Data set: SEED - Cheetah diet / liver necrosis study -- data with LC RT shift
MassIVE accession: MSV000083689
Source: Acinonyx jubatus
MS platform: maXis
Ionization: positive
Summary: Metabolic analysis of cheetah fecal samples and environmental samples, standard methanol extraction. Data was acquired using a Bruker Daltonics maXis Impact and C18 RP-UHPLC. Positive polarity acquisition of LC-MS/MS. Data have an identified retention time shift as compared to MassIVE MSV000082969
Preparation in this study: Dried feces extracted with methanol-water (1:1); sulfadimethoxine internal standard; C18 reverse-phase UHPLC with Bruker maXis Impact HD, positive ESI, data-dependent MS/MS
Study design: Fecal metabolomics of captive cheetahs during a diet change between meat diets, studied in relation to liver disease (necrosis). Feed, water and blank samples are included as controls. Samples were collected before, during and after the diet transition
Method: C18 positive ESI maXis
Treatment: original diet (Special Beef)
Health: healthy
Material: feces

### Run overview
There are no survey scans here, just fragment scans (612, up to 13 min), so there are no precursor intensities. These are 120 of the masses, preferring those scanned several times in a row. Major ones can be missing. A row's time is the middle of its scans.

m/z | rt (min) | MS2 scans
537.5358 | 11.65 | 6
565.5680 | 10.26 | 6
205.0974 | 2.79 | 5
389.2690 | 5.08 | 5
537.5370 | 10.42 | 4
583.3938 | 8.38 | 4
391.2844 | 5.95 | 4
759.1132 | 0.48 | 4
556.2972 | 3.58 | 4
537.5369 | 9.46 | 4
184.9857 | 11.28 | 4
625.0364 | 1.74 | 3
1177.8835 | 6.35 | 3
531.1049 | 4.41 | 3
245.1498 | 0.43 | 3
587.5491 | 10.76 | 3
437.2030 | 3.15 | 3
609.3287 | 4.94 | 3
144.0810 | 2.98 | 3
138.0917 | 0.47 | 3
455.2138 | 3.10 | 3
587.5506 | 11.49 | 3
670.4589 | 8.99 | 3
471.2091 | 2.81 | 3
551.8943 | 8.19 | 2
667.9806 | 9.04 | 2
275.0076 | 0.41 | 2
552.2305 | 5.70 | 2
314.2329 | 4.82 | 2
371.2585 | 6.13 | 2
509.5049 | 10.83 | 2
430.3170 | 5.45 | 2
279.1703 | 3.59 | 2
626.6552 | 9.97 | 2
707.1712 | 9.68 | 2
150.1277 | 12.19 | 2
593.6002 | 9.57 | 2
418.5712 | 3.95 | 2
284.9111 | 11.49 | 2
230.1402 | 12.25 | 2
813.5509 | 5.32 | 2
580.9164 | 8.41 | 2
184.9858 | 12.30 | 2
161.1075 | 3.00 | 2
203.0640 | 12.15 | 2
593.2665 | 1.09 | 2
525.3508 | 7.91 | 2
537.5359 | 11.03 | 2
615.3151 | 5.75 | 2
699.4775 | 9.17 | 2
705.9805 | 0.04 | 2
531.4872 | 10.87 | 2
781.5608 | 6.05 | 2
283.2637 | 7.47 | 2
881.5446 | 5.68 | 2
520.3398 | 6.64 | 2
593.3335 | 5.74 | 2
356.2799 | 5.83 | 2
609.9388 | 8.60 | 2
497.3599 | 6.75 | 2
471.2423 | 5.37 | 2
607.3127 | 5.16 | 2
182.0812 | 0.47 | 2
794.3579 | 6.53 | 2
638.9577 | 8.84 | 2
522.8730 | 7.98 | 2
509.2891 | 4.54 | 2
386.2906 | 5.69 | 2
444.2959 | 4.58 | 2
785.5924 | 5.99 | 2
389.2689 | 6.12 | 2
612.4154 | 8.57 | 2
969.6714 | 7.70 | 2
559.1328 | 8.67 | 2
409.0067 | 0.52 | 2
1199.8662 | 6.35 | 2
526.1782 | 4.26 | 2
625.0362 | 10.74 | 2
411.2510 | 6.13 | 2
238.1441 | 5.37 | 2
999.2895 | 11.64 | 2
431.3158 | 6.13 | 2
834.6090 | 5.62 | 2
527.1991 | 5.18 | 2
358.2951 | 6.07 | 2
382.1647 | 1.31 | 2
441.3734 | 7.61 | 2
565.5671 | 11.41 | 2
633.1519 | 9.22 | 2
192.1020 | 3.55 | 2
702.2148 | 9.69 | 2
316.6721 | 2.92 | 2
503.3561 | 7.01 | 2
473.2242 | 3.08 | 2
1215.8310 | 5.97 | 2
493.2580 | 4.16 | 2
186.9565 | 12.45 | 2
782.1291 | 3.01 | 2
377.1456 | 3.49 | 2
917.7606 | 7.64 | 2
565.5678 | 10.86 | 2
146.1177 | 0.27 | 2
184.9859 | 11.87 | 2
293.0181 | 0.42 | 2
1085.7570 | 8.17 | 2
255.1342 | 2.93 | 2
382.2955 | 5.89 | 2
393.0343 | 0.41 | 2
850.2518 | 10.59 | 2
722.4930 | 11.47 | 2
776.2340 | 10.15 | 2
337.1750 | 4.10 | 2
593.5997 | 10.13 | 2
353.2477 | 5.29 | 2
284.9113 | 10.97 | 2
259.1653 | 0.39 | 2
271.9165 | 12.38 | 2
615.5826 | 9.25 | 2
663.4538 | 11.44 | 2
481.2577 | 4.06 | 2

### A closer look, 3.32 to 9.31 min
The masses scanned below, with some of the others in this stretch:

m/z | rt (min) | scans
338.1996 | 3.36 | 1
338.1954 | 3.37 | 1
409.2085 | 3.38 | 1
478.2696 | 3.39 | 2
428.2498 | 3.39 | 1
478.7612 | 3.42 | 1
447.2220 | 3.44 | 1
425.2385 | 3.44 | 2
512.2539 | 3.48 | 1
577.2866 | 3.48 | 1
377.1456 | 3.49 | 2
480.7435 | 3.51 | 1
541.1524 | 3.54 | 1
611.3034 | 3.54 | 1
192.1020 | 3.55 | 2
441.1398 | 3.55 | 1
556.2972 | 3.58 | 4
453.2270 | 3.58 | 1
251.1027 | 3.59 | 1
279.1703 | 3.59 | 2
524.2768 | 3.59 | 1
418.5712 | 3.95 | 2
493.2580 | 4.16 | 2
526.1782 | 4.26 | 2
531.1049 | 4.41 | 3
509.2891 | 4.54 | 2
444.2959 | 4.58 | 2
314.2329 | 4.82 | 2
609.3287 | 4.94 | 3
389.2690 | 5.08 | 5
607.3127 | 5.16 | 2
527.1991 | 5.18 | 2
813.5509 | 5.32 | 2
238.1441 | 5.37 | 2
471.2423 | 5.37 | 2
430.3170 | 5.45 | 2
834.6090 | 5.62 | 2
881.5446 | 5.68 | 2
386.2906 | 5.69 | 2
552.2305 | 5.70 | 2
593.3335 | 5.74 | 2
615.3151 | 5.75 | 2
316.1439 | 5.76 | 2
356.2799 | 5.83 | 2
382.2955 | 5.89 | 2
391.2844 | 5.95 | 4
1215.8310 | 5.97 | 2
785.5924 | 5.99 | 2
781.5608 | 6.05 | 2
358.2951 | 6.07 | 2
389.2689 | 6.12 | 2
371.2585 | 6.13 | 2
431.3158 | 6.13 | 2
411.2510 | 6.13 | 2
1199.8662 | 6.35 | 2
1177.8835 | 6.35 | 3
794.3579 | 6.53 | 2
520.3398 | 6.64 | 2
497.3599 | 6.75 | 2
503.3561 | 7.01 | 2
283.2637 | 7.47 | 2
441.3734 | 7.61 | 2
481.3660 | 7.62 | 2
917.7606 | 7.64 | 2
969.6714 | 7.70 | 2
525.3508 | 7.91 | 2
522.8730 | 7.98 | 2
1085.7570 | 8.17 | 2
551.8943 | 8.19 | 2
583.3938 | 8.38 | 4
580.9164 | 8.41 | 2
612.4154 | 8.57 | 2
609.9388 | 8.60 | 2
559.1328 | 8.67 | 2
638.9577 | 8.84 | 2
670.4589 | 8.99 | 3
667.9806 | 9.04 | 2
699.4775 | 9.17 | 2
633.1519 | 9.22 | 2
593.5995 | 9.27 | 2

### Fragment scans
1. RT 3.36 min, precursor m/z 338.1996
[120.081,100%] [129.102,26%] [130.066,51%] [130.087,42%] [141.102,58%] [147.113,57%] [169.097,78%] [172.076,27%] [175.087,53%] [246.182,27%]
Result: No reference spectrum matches. Formula: undetermined. Small ions: 141.102 C7H13N2O+, 130.087 C6H12NO2+, 130.066 C9H8N+, 129.102 C6H13N2O+, 120.081 C8H10N+.

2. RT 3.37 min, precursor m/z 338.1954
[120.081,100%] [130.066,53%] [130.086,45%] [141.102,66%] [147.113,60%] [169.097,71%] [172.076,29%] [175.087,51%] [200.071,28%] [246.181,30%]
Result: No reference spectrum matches. Formula: undetermined. Small ions: 147.113 C6H15N2O2+, 141.102 C7H13N2O+, 130.086 C6H12NO2+, 130.066 C9H8N+, 120.081 C8H10N+.

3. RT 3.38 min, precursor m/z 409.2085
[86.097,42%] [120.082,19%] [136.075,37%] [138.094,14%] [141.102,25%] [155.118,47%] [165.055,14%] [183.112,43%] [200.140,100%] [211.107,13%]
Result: [M+H]+ of C19H28N4O6; a weak lead is Asn-Leu-Tyr, CC(C)CC(NC(=O)C(N)CC(N)=O)C(=O)NC(Cc1ccc(O)cc1)C(=O)O or something close to it. Estimated probability 0.52. Class: Polypeptides.
Candidates for C19H28N4O6 [M+H]+, with the chance of each: Asn-Leu-Tyr, CC(C)CC(NC(=O)C(N)CC(N)=O)C(=O)NC(Cc1ccc(O)cc1)C(=O)O (0.15); Asn-Ile-Tyr, CCC(C)C(NC(=O)C(N)CC(N)=O)C(=O)NC(Cc1ccc(O)cc1)C(=O)O (0.07); something else (0.78)

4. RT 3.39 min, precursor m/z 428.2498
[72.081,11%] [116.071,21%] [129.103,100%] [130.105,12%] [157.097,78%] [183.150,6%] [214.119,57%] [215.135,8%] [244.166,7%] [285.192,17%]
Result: [M+H]+ of C19H33N5O6; a weak lead is CC(C)C(NC(=O)CN)C(=O)NCC(=O)NC(C(=O)N1CCCC1C(=O)O)C(C)C or something close to it. Estimated probability 0.60. Class: Polypeptides.

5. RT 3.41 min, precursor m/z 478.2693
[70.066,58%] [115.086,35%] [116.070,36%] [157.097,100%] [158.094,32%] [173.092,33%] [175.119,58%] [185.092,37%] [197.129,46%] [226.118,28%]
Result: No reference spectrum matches. Formula: undetermined. Small ions: 173.092 C7H13N2O3+.

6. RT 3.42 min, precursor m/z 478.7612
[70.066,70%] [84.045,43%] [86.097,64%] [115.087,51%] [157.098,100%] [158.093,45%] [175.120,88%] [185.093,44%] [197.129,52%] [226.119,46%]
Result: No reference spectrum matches. Formula: undetermined. Small ions: 158.093 C6H12N3O2+, 157.098 C7H13N2O2+, 115.087 C5H11N2O+.

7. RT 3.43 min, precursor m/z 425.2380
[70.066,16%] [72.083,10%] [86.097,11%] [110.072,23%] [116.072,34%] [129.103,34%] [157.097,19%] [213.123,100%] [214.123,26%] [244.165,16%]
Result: Ion formula probably C20H33N4O6+. A better scan would help confirm this. Estimated probability 0.75.

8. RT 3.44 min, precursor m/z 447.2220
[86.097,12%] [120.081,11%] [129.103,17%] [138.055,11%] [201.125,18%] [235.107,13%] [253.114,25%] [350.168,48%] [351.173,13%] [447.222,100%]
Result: Ion C20H32N4NaO6+, likely [M+Na]+ of C20H32N4O6; structure open. A better scan would help confirm this. Estimated probability 0.79.

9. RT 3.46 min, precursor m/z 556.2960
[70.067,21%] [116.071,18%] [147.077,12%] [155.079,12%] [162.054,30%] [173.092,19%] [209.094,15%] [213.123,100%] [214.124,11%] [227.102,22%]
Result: Ion C25H42N5O9+, likely [M+H]+ of C25H41N5O9; structure open. A better scan would help confirm this. Estimated probability 0.88.
Candidates for C25H41N5O9 [M+H]+, with the chance of each: CC(=O)NC(C(=O)NC(C(=O)NC(C(=O)N1CCCC1C(=O)N1CCCC1C(=O)O)C(C)C)C(C)O)C(C)O (in silico) (0.17); something else (0.83)

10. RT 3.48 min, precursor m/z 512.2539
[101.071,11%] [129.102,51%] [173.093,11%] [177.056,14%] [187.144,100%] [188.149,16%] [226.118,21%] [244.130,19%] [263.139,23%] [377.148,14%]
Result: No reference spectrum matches. Formula: undetermined. Small ions: 129.102 C6H13N2O+, 101.071 C4H9N2O+.

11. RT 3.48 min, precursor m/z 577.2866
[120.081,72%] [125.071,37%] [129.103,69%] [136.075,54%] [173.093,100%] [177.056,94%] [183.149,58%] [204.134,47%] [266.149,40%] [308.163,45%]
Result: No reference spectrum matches. Formula: undetermined. Small ions: 125.071 C6H9N2O+, 120.081 C8H10N+.

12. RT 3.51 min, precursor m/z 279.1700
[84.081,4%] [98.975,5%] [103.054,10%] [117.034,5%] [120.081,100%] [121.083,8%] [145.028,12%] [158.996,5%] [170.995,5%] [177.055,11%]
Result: [M+H]+ of C15H22N2O3; a weak lead is 2-[[(2S)-2-amino-3-phenylpropanoyl]amino]hexanoic acid, CCCCC(NC(=O)C(N)Cc1ccccc1)C(=O)O or something close to it. Estimated probability 0.52.

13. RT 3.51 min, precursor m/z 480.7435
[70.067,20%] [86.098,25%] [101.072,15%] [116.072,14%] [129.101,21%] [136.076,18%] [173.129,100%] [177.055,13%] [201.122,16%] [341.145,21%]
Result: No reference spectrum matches. Formula: undetermined. Small ions: 173.129 C8H17N2O2+, 136.076 C8H10NO+.

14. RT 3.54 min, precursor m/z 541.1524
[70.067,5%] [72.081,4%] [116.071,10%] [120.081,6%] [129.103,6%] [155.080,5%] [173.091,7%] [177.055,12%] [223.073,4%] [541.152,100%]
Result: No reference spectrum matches. Formula: undetermined. Small ions: 120.081 C8H10N+, 116.071 C5H10NO2+, 72.081 C4H10N+.

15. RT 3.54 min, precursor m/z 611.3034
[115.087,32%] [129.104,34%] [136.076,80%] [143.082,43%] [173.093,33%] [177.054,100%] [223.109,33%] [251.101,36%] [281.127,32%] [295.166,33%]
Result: Ion C27H43N6O10+, likely [M+H]+ of C27H42N6O10; structure open. Estimated probability 0.88. Class: Polypeptides.

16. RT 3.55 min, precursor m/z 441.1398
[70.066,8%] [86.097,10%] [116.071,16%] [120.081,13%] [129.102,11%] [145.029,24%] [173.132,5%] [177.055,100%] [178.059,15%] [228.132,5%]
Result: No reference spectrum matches. Formula: undetermined. Small ions: 173.132 C13H17+, 120.081 C8H10N+, 116.071 C5H10NO2+, 70.066 C4H8N+.

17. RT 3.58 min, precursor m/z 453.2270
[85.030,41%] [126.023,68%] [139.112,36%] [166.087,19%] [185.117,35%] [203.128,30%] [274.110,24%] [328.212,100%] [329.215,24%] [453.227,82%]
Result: Ion C19H37N2O8S+, likely [M+H]+ of C19H36N2O8S; structure open. Estimated probability 0.88.
Candidates for C19H36N2O8S [M+H]+, with the chance of each: C[N+](C)(C)CC(CC(=O)[O-])OC(=O)CCCCCCCCC(=O)NCCS(=O)(=O)O (in silico) (0.21); something else (0.79)

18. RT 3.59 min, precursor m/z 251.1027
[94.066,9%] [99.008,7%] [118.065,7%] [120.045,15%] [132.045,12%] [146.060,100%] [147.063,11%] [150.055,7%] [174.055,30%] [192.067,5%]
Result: [M+H]+ of C12H14N2O4, probably 2-acetamido-4-(2-aminophenyl)-4-oxobutanoic acid, CC(=O)NC(CC(=O)c1ccccc1N)C(=O)O. Estimated probability 0.85. Class: Organooxygen compounds.
Candidates for C12H14N2O4 [M+H]+, with the chance of each: 2-acetamido-4-(2-aminophenyl)-4-oxobutanoic acid, CC(=O)NC(CC(=O)c1ccccc1N)C(=O)O (0.85); something else (0.15)

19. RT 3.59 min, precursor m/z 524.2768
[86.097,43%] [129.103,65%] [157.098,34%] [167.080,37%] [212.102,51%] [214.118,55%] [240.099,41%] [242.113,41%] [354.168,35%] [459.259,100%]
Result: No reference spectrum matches. Formula: undetermined. Small ions: 157.098 C7H13N2O2+, 129.103 C6H13N2O+.

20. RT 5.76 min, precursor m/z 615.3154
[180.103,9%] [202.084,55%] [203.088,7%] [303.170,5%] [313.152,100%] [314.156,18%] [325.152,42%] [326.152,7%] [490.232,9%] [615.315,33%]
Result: [M+Na]+ of C33H44N4O6, probably Urobilinogen, CCC1=C(C)C(Cc2[nH]c(Cc3[nH]c(CC4NC(=O)C(C)=C4CC)c(C)c3CCC(=O)O)c(CCC(=O)O)c2C)NC1=O. Estimated probability 0.71. Class: Tetrapyrroles and derivatives.
Candidates for C33H44N4O6 [M+Na]+, with the chance of each: Urobilinogen, CCC1=C(C)C(Cc2[nH]c(Cc3[nH]c(CC4NC(=O)C(C)=C4CC)c(C)c3CCC(=O)O)c(CCC(=O)O)c2C)NC1=O (0.71); CCC1=C(C)C(Cc2[nH]c(Cc3[nH]c(CC4NC(=O)C(CC)=C4C)c(C)c3CCC(=O)O)c(CCC(=O)O)c2C)NC1=O (0.08); something else (0.21)

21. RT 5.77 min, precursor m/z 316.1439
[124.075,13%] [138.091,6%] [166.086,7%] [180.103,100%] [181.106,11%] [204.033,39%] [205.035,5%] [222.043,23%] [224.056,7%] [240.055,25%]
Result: Reads as calcium adduct ion (CaC13H26NO5+). Estimated probability 0.51.

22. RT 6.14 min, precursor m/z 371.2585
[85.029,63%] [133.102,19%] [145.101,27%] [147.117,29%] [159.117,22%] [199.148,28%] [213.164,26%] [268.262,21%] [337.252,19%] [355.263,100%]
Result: Ion formula C24H35O3+; adduct and structure open. Estimated probability 0.99.

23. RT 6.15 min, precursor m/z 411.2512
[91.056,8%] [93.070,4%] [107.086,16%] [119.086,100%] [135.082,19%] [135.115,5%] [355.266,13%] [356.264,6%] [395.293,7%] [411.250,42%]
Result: Ion formula C24H36NaO4+; adduct and structure open. A better scan would help confirm this. Estimated probability 0.93.

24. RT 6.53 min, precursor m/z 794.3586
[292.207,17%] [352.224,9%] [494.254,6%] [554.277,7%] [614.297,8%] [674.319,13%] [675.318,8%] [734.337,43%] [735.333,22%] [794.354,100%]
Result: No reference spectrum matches. Formula: undetermined. Mass differences fit C2H4O2 to 734.337, C6H12O6 to 614.297.

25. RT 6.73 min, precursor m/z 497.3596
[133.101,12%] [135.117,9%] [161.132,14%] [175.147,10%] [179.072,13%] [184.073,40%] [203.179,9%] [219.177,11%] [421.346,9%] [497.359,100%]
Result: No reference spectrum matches. Formula: undetermined. Small ions: 135.117 C10H15+.

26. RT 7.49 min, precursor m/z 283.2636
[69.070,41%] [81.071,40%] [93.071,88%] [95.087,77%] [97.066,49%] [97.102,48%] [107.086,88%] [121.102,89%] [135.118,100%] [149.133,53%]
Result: Ion C18H35O2+, likely [M+H]+ of C18H34O2; structure open. Estimated probability 0.86.

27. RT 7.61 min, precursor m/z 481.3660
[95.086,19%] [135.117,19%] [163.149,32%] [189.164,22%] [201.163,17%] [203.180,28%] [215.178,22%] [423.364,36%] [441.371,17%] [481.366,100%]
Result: Ion C30H50NaO3+, likely [M+Na]+ of C30H50O3; structure open. Estimated probability 0.86.

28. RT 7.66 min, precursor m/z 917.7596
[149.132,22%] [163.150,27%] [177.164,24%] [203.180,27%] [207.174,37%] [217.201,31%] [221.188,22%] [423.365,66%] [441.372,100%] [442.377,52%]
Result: Comes out with scan 27, and together they fit one molecule, C30H50O3, as [M+Na]+ there and [2M+H]+ here. The ion is then C60H101O6+.

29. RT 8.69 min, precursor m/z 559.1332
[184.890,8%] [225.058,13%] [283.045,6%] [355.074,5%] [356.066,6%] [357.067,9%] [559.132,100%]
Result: Likely siloxane background ion. A better scan would help confirm this. Estimated probability 0.93.

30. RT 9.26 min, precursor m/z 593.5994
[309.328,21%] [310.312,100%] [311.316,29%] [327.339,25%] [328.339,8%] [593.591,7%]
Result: [M+H]+ of C38H76N2O2; probably CCCCCCCCCCCCCCCCCC(=O)NCCNC(=O)CCCCCCCCCCCCCCCCC or a near isomer. Estimated probability 0.75. Class: Fatty Acyls.

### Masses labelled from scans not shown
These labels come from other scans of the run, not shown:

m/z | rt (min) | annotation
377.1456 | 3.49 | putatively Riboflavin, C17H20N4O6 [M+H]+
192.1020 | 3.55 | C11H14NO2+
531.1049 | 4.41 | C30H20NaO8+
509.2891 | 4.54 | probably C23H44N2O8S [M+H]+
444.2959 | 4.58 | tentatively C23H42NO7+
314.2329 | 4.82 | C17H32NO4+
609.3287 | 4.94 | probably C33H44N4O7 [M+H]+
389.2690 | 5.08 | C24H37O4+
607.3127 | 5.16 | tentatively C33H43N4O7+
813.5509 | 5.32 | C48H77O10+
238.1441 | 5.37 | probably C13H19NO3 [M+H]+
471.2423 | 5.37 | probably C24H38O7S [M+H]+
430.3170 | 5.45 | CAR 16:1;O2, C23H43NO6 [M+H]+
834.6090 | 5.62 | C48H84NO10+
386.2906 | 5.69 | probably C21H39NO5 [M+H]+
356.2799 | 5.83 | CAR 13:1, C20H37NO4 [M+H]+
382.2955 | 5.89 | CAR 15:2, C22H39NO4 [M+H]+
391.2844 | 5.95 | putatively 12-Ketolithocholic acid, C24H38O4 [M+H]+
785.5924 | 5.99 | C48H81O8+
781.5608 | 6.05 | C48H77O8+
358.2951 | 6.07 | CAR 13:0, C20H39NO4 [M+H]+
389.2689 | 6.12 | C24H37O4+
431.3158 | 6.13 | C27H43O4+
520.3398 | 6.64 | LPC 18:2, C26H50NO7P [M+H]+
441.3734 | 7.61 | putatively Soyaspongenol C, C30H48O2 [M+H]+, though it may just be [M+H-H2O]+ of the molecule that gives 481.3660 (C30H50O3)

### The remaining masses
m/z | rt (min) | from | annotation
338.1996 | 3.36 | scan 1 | not assigned
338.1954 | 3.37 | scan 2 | not assigned
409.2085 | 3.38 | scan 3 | tentatively Asn-Leu-Tyr or an isomer, C19H28N4O6 [M+H]+
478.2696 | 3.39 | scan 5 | not assigned
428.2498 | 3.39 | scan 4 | tentatively CC(C)C(NC(=O)CN)C(=O)NCC(=O)NC(C(=O)N1CCCC1C(=O)O)C(C)C or an isomer, C19H33N5O6 [M+H]+
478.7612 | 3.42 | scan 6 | not assigned
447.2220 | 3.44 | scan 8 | probably C20H32N4O6 [M+Na]+
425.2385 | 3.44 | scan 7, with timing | probably [M+H]+ of the molecule that gives 447.2220 (C20H32N4O6)
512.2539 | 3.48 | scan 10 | not assigned
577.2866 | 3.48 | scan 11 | not assigned
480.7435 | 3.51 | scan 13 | not assigned
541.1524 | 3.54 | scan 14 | not assigned
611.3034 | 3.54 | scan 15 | probably C27H42N6O10 [M+H]+
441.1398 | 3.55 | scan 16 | not assigned
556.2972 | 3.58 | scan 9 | probably C25H41N5O9 [M+H]+
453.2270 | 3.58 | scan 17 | probably C19H36N2O8S [M+H]+
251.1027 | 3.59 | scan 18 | likely 2-acetamido-4-(2-aminophenyl)-4-oxobutanoic acid, C12H14N2O4 [M+H]+
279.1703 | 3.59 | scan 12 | tentatively 2-[[(2S)-2-amino-3-phenylpropanoyl]amino]hexanoic acid or an isomer, C15H22N2O3 [M+H]+
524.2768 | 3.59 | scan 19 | not assigned
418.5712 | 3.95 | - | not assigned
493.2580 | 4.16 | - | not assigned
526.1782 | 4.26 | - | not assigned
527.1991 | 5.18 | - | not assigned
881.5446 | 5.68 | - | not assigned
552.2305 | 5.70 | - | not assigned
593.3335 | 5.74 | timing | probably [M+H]+ of the molecule that gives 615.3151 (likely Urobilinogen)
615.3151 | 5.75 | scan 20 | likely Urobilinogen, C33H44N4O6 [M+Na]+
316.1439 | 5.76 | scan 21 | probably a calcium adduct ion
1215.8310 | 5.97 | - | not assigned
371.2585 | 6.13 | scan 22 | C24H35O3+
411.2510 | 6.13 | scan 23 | probably C24H36NaO4+
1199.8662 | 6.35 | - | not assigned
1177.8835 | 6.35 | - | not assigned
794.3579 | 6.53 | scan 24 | not assigned
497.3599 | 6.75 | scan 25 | not assigned
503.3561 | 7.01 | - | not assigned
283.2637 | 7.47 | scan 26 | probably C18H34O2 [M+H]+
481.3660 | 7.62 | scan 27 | probably C30H50O3 [M+Na]+
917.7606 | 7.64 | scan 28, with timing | probably [2M+H]+ of the molecule that gives 481.3660 (C30H50O3)
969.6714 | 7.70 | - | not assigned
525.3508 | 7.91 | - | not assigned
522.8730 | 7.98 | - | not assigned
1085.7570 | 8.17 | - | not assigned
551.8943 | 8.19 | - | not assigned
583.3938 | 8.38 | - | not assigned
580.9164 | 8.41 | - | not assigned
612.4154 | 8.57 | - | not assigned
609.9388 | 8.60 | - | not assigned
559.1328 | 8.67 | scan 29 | probably a siloxane background ion
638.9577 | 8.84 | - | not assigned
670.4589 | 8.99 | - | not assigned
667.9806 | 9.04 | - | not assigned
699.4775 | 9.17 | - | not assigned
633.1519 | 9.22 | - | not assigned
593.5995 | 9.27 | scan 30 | likely CCCCCCCCCCCCCCCCCC(=O)NCCNC(=O)CCCCCCCCCCCCCCCCC or an isomer, C38H76N2O2 [M+H]+, usually a lab contaminant

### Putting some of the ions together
- At 3.44 min, 2 masses probably come from one molecule, C20H32N4O6: 447.2220 [M+Na]+ and 425.2385 [M+H]+.
- At 5.75 min, 2 masses probably come from one molecule, likely Urobilinogen (C33H44N4O6): 615.3151 [M+Na]+ and 593.3335 [M+H]+.
- At 7.62 min, 2 masses probably come from one molecule, C30H50O3: 481.3660 [M+Na]+ and 917.7606 [2M+H]+.